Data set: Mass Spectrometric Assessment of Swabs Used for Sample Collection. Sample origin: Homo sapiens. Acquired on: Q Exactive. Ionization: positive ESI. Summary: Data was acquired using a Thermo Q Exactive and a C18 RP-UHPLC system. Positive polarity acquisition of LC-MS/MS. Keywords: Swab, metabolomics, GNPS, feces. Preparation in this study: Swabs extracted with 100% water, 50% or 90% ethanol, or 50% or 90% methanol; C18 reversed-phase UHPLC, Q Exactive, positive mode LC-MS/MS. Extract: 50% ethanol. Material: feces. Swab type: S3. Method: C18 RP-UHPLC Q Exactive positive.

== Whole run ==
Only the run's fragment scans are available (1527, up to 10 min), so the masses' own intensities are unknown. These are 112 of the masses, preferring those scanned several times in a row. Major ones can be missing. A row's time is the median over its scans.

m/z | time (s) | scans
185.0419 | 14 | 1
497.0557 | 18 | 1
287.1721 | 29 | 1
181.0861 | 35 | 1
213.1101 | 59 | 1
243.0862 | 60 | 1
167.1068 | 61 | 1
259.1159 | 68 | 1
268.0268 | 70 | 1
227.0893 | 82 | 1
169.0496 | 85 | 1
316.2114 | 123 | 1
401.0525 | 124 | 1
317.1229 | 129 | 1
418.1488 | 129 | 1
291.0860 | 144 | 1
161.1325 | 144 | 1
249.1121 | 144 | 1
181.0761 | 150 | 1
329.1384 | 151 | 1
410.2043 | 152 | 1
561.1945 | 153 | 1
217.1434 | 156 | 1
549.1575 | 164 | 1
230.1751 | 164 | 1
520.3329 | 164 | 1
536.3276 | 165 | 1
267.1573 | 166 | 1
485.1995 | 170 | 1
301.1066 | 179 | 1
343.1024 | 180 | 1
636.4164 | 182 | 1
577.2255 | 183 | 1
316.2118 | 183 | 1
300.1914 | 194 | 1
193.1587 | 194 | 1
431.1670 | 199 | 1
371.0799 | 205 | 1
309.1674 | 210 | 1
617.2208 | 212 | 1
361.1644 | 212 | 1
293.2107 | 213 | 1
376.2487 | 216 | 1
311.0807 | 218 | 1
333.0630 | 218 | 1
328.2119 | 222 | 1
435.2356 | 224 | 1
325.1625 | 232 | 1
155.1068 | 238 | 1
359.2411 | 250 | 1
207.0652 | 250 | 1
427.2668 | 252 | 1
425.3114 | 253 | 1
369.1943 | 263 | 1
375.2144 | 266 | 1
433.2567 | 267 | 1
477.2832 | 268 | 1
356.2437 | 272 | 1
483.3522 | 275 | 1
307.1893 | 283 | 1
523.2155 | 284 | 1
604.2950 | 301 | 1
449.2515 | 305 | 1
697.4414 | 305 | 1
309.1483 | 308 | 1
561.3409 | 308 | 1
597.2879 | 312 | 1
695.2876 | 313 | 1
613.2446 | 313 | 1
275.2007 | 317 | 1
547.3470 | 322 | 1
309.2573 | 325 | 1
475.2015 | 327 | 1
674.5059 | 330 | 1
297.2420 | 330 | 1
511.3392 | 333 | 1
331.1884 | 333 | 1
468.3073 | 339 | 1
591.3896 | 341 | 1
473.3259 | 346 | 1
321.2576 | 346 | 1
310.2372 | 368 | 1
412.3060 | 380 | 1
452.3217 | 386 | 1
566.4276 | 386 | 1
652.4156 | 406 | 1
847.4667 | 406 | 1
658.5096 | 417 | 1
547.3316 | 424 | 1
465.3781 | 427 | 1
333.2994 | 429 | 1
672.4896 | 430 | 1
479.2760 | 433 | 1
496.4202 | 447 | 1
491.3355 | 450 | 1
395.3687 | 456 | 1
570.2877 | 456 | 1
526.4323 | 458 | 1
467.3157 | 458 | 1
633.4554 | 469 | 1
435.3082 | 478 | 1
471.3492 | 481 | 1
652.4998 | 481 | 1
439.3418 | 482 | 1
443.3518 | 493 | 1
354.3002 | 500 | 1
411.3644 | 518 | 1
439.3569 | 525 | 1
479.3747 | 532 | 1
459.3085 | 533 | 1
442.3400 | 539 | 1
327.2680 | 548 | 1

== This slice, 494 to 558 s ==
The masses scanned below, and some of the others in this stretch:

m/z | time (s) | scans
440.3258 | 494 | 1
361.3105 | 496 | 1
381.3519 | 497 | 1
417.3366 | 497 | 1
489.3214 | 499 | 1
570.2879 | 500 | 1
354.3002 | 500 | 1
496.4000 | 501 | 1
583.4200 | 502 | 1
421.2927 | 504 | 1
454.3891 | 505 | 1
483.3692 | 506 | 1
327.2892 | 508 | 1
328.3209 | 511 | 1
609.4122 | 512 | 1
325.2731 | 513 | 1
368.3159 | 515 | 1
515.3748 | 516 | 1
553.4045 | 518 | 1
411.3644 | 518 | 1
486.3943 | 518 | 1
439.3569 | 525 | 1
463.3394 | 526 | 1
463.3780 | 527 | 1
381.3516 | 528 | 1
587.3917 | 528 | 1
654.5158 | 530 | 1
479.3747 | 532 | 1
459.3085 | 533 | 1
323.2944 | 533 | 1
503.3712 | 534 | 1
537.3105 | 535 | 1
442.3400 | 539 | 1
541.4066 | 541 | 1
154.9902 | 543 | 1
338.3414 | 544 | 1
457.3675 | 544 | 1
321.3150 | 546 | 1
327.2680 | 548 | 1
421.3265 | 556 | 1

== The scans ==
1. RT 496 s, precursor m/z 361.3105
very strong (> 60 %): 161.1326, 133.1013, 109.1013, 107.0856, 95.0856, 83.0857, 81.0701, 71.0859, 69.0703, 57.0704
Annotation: Assigned product ions: 161.1326 C12H17+, 95.0856 C7H11+, 69.0703 C5H9+. Best ion formula, uncertain: C24H41O2+.

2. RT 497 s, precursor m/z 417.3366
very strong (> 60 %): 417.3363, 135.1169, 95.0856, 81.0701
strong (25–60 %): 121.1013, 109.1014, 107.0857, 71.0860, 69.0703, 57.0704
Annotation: Peaks explained: 135.1169 C10H15+, 81.0701 C6H9+. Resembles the [M+H-H2O]+ spectrum of 24(S)-hydroxycholesterol (CC(C)C(O)CCC(C)C1CCC2C3CC=C4CC(O)CCC4(C)C3CCC12C, m/z 385.3465); the precursor differs by +O2. That gives C27H45O3+. Suggests two more oxygens. The formula is firmer than the structure.

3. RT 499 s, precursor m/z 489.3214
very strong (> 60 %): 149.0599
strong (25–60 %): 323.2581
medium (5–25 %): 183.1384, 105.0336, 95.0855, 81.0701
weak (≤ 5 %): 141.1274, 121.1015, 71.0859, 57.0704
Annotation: Assigned product ions: 323.2581 C20H35O3+, 149.0599 C9H9O2+, 105.0336 C7H5O+, 81.0701 C6H9+. Best ion formula, uncertain: C29H45O6+.

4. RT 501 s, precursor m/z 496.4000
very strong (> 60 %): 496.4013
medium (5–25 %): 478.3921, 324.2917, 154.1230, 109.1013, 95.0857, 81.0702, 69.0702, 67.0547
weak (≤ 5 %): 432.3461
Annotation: Peaks explained: 154.1230 C9H16NO+, 109.1013 C8H13+. Ion C29H54NO5+, likely [M+H]+ of C29H53NO5; structure open.

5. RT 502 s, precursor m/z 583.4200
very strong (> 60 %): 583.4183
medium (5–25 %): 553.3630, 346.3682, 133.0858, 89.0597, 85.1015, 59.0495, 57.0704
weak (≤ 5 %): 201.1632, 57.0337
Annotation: Formula candidates: C33H59O8+, score 0.77. Top candidate: [M+H]+ of C33H58O8. Assuming C33H59O8+: assigned product ions: 85.1015 C6H13+, 57.0704 C4H9+.

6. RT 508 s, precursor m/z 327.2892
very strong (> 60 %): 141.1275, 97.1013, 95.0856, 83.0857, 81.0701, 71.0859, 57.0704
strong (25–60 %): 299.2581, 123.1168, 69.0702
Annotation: Peaks explained: 141.1275 C9H17O+, 97.1013 C7H13+, 95.0856 C7H11+, 81.0701 C6H9+, 71.0859 C5H11+, 57.0704 C4H9+. The ion is C20H39O3+.

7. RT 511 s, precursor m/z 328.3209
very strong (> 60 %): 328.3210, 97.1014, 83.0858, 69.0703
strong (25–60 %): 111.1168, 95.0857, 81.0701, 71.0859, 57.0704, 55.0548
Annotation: The ion is C20H42NO2+. Class: Fatty Acyls.

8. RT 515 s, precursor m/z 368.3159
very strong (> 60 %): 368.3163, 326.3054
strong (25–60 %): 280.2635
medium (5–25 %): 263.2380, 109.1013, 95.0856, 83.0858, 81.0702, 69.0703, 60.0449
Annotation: Peaks explained: 326.3054 C20H40NO2+, 280.2635 C18H34NO+, 95.0856 C7H11+, 60.0449 C2H6NO+. Best ion formula, uncertain: C22H42NO3+.

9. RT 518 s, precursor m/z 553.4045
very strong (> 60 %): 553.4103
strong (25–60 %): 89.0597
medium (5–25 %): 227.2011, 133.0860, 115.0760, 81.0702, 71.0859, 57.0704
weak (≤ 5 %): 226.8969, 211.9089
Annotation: Fragments with one fitting formula: 133.0860 C6H13O3+, 115.0760 C6H11O2+, 89.0597 C4H9O2+, 71.0859 C5H11+, 57.0704 C4H9+. Often a marker: 133.0860 (polyethylene glycol unit), 89.0597 (polyethylene glycol unit); isomers are possible.

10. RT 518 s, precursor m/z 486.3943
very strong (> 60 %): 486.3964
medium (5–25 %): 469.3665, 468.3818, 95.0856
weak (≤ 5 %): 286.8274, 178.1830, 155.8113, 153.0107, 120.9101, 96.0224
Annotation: Assigned ions: 469.3665 C31H49O3+, 95.0856 C7H11+. The ion is C31H52NO3+.

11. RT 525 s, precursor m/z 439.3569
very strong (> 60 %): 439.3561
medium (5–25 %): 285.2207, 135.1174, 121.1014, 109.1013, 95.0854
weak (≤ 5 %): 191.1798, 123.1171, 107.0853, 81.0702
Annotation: Assigned ions: 135.1174 C10H15+, 95.0854 C7H11+. Ion C30H47O2+, likely [M+H]+ of C30H46O2; structure open. Class: Prenol lipids.
Ranked candidates for C30H46O2 [M+H]+:
6% CC1CCC2(C)C=CC3(C)C(=CC(=O)C4C5(C)CCC(O)C(C)(C)C5CCC43C)C2C1C (in silico)
5% CC1(C)CCC2(C)C=CC3(C)C(=CC(=O)C4C5(C)CCC(O)C(C)(C)C5CCC43C)C2C1 (in silico)
3% C=C1C=C2C3CC(C)(C)CCC3(C=O)CCC2C2(C)CCC3C(C)(C)C(O)CCC3(C)C12
86% other

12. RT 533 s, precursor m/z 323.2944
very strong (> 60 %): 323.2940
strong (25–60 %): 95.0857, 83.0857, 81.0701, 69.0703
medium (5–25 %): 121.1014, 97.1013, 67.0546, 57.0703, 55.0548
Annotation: Fragment formulas: 95.0857 C7H11+, 83.0857 C6H11+, 81.0701 C6H9+, 69.0703 C5H9+. The ion is C21H39O2+.

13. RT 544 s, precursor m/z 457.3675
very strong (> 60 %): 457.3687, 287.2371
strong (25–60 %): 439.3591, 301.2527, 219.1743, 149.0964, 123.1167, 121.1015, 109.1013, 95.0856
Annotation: Assigned ions: 287.2371 C20H31O+, 219.1743 C15H23O+, 109.1013 C8H13+, 95.0856 C7H11+. The ion is C30H49O3+.

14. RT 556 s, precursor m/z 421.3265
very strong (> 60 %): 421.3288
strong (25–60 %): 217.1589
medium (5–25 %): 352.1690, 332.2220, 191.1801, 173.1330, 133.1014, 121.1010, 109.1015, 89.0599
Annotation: Formula candidates: C21H45N2O6+, score 0.20. Fragments with one fitting formula: 173.1330 C13H17+, 133.1014 C10H13+, 121.1010 C9H13+, 109.1015 C8H13+, 89.0599 C4H9O2+. Often a marker: 89.0599 (polyethylene glycol unit); isomers are possible.

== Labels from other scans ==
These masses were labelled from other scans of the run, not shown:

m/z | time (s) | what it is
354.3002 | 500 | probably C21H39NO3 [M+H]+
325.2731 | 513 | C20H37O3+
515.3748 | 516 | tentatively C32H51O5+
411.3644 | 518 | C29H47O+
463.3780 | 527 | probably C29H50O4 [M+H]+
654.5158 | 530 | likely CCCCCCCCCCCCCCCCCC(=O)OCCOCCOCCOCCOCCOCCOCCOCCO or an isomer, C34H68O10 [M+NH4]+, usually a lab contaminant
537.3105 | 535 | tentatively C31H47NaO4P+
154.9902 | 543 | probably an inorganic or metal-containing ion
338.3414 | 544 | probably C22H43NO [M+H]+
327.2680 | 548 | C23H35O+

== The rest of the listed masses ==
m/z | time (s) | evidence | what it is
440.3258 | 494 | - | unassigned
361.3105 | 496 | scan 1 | tentatively C24H41O2+
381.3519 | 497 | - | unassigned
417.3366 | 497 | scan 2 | C27H45O3+
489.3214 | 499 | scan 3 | tentatively C29H45O6+
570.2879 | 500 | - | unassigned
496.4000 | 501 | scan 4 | probably C29H53NO5 [M+H]+
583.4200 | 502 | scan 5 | unassigned
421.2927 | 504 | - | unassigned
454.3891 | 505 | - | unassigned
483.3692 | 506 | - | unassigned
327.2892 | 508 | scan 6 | C20H39O3+
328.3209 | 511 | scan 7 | C20H42NO2+
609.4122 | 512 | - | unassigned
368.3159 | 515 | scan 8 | tentatively C22H42NO3+
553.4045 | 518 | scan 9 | unassigned
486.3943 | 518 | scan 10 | probably C31H52NO3+
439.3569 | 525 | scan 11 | probably C30H46O2 [M+H]+
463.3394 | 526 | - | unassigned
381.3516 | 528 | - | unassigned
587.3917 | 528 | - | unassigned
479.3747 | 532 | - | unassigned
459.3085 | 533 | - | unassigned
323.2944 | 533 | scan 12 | C21H39O2+
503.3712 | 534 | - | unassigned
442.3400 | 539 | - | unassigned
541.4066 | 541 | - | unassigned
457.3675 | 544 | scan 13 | C30H49O3+
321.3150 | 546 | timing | probably [M+H-NH3]+ of the molecule that gives 338.3414 (C22H43NO)
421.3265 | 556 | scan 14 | unassigned

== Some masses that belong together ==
- At 544 s, 2 masses probably come from one molecule, C22H43NO: 338.3414 [M+H]+ and 321.3150 [M+H-NH3]+.